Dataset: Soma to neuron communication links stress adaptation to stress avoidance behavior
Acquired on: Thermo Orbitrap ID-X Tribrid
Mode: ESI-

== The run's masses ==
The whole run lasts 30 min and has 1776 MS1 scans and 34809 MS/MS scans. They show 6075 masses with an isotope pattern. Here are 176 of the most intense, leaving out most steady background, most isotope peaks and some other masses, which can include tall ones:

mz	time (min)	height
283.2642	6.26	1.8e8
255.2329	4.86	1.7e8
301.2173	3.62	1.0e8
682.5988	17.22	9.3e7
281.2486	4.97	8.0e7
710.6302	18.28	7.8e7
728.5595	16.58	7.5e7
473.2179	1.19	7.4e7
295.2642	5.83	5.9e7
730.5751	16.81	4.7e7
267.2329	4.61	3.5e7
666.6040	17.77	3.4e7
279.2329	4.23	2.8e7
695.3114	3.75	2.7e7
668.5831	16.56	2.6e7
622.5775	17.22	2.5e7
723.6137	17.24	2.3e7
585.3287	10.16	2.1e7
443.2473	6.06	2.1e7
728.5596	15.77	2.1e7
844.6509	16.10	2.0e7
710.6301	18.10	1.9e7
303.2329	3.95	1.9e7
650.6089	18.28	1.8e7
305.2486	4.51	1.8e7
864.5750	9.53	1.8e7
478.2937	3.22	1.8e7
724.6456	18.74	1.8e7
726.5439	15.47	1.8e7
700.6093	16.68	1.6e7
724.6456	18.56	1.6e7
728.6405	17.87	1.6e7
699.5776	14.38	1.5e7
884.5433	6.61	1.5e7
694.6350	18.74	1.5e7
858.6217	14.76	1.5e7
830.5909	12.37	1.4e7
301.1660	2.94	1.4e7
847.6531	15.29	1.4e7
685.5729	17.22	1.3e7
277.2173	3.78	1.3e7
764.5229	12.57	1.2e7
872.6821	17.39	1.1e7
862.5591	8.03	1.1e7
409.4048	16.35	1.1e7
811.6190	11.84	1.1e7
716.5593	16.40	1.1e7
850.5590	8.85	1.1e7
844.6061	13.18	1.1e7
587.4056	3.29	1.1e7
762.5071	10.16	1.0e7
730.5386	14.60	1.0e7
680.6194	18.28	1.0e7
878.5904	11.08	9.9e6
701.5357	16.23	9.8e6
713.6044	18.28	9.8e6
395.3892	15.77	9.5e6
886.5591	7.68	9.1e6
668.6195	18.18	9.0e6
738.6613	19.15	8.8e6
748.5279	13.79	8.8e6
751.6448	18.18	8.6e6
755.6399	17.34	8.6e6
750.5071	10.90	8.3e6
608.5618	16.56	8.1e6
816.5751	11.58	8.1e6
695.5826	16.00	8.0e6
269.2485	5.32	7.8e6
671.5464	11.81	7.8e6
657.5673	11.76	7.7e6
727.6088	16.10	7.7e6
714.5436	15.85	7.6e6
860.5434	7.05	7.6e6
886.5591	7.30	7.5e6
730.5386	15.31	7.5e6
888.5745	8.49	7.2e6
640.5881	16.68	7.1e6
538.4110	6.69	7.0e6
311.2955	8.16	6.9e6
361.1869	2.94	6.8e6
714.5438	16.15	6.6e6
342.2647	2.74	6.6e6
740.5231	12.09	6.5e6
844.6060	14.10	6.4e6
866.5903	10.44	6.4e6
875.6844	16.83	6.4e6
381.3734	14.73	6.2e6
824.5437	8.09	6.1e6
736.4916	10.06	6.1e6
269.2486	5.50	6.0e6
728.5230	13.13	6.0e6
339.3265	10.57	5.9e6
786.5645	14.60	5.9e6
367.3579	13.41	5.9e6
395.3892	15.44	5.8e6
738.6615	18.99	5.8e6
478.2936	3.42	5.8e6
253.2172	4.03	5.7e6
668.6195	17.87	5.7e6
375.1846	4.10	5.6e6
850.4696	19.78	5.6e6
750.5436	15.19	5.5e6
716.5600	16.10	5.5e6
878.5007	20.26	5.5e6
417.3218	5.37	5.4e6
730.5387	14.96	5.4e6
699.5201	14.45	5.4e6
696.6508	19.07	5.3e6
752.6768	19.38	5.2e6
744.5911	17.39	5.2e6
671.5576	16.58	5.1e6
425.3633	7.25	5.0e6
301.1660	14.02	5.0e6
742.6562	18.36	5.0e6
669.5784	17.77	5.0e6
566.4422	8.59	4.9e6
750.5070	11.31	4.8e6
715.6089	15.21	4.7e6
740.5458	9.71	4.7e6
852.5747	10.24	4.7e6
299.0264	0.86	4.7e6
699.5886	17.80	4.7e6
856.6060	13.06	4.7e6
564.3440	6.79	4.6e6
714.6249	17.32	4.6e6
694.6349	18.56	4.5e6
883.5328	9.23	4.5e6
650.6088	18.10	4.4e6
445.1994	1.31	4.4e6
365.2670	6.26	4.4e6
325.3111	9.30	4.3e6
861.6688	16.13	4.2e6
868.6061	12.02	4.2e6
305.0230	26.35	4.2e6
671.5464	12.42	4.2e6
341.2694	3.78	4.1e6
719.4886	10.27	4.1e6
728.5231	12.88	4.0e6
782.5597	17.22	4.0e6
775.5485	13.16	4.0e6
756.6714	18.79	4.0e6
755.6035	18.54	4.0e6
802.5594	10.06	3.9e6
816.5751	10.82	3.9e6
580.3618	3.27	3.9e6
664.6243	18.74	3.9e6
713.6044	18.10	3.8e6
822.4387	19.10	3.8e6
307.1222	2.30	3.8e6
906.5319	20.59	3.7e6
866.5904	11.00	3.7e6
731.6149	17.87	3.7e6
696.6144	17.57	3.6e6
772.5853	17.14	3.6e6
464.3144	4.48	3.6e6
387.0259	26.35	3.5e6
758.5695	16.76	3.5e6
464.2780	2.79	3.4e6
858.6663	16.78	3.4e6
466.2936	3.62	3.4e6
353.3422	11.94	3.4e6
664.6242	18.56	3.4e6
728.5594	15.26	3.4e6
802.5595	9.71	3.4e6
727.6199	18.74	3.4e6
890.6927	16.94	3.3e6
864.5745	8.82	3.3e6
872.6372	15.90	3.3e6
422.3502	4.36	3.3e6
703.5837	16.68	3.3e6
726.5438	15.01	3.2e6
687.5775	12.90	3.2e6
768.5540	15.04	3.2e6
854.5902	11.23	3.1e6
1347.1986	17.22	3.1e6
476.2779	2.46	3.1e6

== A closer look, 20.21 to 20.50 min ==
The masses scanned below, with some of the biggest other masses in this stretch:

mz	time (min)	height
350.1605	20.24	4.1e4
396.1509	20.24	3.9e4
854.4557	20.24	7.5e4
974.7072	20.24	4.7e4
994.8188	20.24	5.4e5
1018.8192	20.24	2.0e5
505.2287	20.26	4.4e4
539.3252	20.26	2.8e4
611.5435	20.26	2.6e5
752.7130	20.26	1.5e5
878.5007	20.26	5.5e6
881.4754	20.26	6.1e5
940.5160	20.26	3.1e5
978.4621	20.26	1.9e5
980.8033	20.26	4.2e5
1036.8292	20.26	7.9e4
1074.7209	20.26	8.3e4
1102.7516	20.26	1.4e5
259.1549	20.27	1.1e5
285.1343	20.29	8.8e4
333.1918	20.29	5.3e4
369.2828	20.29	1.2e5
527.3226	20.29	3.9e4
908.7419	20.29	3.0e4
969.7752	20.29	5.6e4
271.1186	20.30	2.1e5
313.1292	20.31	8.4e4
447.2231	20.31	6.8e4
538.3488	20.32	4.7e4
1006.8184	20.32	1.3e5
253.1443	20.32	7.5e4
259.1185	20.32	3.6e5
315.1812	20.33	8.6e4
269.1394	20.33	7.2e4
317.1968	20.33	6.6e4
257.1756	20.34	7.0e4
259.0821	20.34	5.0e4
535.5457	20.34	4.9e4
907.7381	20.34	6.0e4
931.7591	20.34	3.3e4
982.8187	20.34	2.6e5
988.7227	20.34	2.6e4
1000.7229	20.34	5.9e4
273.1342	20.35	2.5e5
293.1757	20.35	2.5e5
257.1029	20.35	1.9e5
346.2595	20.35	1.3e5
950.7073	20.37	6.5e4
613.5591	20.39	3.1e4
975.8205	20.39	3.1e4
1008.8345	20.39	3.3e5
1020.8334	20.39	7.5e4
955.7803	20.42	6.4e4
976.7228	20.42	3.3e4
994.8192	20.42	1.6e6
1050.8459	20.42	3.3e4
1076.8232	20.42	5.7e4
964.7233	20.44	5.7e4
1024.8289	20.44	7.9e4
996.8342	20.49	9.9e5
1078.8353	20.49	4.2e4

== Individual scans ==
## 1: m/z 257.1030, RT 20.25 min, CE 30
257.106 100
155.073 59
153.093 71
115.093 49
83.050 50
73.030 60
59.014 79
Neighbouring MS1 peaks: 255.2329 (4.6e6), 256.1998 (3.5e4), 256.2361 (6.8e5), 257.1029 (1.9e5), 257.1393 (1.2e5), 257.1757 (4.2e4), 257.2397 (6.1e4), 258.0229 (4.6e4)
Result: Assigned ions: 153.093 C9H13O2-, 73.030 C3H5O2-, 59.014 C2H3O2-. Tentative composition C12H17O6-. (p = 0.73) The spectrum may be mixed.
Structure candidates for C12H18O6 [M-H]-, most likely first:
  0.15 Penicyclone B, CC1=CC(=O)C(O)(CCC(C)C(=O)O)C(O)C1O
  0.85 something else

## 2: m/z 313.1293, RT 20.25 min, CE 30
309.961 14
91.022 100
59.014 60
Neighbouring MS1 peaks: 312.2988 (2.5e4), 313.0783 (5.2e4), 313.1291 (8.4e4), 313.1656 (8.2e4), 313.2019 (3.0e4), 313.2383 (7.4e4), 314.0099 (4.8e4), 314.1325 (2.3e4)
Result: Tentative composition C15H21O7-. This ion alone may not settle the call. Much of the strong signal is not assigned to this ion. The spectrum may be mixed.

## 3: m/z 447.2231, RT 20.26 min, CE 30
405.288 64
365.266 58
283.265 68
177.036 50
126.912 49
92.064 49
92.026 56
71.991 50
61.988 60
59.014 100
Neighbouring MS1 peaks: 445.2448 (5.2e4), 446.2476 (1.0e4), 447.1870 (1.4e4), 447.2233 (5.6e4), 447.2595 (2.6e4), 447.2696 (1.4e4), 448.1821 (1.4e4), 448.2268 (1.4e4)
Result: Tentative composition C21H35O10-.

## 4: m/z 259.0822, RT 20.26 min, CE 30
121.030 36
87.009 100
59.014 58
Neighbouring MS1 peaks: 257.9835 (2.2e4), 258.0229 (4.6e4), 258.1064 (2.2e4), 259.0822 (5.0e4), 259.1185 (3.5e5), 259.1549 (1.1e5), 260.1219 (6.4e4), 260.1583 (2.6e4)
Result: Assigned product ions: 87.009 C3H3O3-, 59.014 C2H3O2-. Likely formula C11H16O7 ([M-H]-, ion C11H15O7-). (p = 0.78) The spectrum may be mixed.

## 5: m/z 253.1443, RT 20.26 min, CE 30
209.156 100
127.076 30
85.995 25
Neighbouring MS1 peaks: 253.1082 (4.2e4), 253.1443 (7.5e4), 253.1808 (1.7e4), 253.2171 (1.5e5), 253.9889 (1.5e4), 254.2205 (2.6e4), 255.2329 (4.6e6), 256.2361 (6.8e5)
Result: Assigned product ions: 209.156 C13H21O2-, 127.076 C7H11O2-. Tentative composition C14H21O4-. (p = 0.89) The spectrum may be mixed.

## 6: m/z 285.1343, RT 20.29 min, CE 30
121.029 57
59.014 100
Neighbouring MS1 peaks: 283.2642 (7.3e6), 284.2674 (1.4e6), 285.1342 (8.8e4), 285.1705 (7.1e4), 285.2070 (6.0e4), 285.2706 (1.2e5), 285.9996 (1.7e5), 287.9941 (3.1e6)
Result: Ion formula C14H21O6-; adduct and structure open. This scan alone may not settle the call. (p = 0.97) The spectrum may be mixed.

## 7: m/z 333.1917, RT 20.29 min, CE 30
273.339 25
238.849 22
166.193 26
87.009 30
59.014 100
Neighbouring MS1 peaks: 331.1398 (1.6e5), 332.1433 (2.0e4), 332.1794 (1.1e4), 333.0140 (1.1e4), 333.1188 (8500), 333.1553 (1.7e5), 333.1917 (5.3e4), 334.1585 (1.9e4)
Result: Fragments: 87.009 C3H3O3-, 59.014 C2H3O2-. Tentative composition C16H29O7-. (p = 0.89) The spectrum may be mixed.

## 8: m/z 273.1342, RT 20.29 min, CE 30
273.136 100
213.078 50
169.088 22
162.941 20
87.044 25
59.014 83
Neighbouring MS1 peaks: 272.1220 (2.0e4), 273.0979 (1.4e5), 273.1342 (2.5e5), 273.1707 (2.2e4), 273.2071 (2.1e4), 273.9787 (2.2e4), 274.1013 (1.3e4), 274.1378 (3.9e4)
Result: Ion formula C13H21O6-; adduct and structure open. This scan alone may not settle the call. (p = 0.94)

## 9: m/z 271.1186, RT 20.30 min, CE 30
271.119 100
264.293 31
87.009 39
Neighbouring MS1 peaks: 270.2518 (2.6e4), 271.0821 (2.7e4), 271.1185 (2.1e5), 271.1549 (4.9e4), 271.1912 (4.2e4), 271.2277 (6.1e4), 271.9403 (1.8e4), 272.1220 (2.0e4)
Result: Ion formula C13H19O6-; adduct and structure open. This scan alone may not settle the call. (p = 0.96)

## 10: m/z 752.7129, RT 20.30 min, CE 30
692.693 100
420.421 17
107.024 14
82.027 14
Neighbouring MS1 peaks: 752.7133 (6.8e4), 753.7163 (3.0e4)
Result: Peaks explained: 692.693 C45H90NO3-, 420.421 C28H54NO-. Probably Cer 45:0;O2, C45H91NO3, as [M+CH3COO]-. (p = 0.72)

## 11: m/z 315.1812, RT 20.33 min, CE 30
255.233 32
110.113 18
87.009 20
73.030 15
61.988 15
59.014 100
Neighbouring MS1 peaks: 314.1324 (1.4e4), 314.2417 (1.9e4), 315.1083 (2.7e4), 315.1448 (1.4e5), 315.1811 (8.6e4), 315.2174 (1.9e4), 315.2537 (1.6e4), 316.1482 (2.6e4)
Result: Peaks explained: 87.009 C3H3O3-, 73.030 C3H5O2-, 59.014 C2H3O2-. Tentative composition C16H27O6-. (p = 0.66) The spectrum may be mixed.

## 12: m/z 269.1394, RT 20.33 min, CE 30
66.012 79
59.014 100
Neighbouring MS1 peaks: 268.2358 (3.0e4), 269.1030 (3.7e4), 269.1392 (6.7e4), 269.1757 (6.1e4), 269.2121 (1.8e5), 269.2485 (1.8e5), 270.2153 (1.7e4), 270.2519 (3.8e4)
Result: Tentative composition C14H21O5-. This scan alone may not settle the call. (p = 0.75) The spectrum may be mixed.

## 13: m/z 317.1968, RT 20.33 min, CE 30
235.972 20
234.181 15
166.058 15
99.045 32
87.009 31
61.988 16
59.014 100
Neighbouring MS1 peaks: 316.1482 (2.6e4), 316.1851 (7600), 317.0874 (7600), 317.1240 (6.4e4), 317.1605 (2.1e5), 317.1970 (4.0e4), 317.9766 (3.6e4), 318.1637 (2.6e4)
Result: Fragments: 99.045 C5H7O2-, 87.009 C3H3O3-, 59.014 C2H3O2-. Tentative composition C16H29O6-. (p = 0.61) The spectrum may be mixed.

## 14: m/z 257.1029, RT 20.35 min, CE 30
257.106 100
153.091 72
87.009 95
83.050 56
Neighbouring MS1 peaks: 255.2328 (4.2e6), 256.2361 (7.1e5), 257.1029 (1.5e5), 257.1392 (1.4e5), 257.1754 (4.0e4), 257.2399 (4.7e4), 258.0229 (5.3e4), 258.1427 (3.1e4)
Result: Ion formula C12H17O6-; adduct and structure open. (p = 0.98)

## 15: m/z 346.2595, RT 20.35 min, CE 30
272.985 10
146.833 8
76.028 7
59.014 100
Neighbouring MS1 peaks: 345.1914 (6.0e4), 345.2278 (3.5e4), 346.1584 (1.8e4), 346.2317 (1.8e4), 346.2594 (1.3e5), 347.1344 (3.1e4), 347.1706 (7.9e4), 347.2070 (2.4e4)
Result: Ion formula C18H36NO5-; adduct and structure open. (p = 0.97)

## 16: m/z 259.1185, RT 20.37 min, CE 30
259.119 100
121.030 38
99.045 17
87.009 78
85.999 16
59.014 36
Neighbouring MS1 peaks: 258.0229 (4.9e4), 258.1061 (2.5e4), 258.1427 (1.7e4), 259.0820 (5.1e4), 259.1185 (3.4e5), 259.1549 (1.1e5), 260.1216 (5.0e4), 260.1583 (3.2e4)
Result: Assigned product ions: 121.030 C7H5O2-, 87.009 C3H3O3-. Likely formula C12H20O6 ([M-H]-, ion C12H19O6-). (p = 0.75)

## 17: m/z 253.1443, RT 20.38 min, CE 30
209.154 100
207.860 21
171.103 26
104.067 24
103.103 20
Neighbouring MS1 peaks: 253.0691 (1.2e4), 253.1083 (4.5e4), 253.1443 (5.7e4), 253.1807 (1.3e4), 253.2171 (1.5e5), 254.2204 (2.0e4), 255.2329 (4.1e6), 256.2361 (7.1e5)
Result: Fragments: 209.154 C13H21O2-, 171.103 C9H15O3-. Ion formula C14H21O4-; adduct and structure open. (p = 1.00)

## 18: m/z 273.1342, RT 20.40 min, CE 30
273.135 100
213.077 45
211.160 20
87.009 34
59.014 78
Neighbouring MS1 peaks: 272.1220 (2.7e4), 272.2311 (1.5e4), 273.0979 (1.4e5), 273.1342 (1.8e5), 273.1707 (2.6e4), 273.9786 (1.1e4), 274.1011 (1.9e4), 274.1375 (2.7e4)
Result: Fragments: 213.077 C10H13O5-, 87.009 C3H3O3-, 59.014 C2H3O2-. Ion formula C13H21O6-; adduct and structure open. (p = 0.95)

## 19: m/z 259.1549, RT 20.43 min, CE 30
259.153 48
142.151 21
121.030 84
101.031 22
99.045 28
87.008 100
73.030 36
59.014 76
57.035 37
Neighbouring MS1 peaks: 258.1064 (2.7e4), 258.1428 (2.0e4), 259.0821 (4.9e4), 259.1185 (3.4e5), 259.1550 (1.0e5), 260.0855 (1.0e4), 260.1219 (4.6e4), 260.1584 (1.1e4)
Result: Fragments: 121.030 C7H5O2-, 87.008 C3H3O3-. Ion formula C13H23O5-; adduct and structure open. (p = 1.00)

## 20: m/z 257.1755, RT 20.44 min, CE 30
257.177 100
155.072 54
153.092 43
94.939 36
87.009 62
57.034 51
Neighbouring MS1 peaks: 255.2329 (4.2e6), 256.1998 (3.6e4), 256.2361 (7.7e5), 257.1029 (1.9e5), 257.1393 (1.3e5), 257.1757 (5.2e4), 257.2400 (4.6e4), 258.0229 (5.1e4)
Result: Fragment formulas: 153.092 C9H13O2-, 87.009 C3H3O3-, 57.034 C3H5O-. Ion formula C14H25O4-; adduct and structure open. (p = 0.99)

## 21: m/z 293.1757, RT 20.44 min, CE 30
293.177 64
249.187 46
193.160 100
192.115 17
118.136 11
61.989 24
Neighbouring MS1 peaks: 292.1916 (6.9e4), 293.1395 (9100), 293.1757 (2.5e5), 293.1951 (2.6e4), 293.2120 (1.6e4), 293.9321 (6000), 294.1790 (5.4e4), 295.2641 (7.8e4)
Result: Fragment formulas: 249.187 C16H25O2-, 193.160 C13H21O-. Ion formula C17H25O4-; adduct and structure open. (p = 0.99)

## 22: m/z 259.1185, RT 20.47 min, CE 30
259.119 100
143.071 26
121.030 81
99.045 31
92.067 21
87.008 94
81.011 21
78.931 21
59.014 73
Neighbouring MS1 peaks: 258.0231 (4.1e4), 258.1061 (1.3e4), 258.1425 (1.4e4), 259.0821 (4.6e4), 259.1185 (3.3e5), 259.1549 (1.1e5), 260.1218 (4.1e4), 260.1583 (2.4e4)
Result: Fragments: 143.071 C7H11O3-, 121.030 C7H5O2-, 99.045 C5H7O2-, 87.008 C3H3O3-, 59.014 C2H3O2-. Ion formula C12H19O6-; adduct and structure open. (p = 0.99)

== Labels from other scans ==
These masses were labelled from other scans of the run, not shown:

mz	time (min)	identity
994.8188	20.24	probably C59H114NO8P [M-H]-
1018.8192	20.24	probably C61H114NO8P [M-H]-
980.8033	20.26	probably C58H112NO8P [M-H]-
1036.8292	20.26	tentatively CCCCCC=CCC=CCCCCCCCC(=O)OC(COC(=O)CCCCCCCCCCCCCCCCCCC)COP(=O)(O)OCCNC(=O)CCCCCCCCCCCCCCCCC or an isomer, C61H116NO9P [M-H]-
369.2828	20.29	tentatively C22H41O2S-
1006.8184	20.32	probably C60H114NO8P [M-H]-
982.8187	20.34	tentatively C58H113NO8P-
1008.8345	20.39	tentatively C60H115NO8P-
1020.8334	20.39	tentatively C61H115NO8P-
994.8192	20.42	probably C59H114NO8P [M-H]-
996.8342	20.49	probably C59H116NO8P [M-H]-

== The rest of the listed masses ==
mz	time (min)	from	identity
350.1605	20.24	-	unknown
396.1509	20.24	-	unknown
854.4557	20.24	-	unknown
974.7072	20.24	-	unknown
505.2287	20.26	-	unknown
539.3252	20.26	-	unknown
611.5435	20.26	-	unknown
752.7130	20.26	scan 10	likely Cer 45:0;O2, C45H91NO3 [M+CH3COO]-
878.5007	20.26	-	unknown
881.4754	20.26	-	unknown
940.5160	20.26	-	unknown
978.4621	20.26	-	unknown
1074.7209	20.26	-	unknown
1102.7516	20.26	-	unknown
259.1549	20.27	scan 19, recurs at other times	C13H23O5- (perhaps background, or a peak's tail)
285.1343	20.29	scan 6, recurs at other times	probably C14H21O6- (the spectrum may be mixed) (perhaps background, or a peak's tail)
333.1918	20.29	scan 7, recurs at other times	tentatively C16H29O7- (the spectrum may be mixed) (perhaps background, or a peak's tail)
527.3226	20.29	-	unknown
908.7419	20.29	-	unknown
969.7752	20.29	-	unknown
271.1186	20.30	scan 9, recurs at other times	probably C13H19O6- (perhaps background, or a peak's tail)
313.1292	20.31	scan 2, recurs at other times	tentatively C15H21O7- (the spectrum may be mixed) (perhaps background, or a peak's tail)
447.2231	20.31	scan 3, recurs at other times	tentatively C21H35O10- (perhaps background, or a peak's tail)
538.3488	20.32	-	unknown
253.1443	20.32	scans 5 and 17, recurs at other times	tentatively C14H21O4- (the spectrum may be mixed) (perhaps background, or a peak's tail)
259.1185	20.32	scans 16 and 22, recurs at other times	probably C12H20O6 [M-H]- (perhaps background, or a peak's tail)
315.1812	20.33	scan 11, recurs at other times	tentatively C16H27O6- (the spectrum may be mixed) (perhaps background, or a peak's tail)
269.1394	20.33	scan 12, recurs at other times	tentatively C14H21O5- (the spectrum may be mixed) (perhaps background, or a peak's tail)
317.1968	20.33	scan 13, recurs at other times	tentatively C16H29O6- (the spectrum may be mixed) (perhaps background, or a peak's tail)
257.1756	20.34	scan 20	C14H25O4-
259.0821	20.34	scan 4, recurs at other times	probably C11H16O7 [M-H]- (the spectrum may be mixed) (perhaps background, or a peak's tail)
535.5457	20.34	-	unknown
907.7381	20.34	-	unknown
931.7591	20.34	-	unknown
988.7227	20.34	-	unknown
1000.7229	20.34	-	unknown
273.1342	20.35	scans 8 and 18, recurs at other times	probably C13H21O6- (perhaps background, or a peak's tail)
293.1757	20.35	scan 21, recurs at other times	C17H25O4- (perhaps background, or a peak's tail)
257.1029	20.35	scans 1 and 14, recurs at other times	tentatively C12H17O6- (the spectrum may be mixed) (perhaps background, or a peak's tail)
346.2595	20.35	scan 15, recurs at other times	C18H36NO5- (perhaps background, or a peak's tail)
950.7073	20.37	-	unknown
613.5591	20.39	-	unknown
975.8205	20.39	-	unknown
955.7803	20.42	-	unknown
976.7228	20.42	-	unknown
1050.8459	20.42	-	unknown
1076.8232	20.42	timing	probably [M-H+CH3COONa]- of the molecule that gives 994.8192 (C59H114NO8P)
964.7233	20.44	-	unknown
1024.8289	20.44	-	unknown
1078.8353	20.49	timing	probably [M-H+CH3COONa]- of the molecule that gives 996.8342 (C59H116NO8P)

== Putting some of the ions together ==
- At 20.42 min, 2 masses probably come from one molecule, C59H114NO8P: 994.8192 [M-H]- and 1076.8232 [M-H+CH3COONa]-.
- At 20.49 min, 2 masses probably come from one molecule, C59H116NO8P: 996.8342 [M-H]- and 1078.8353 [M-H+CH3COONa]-.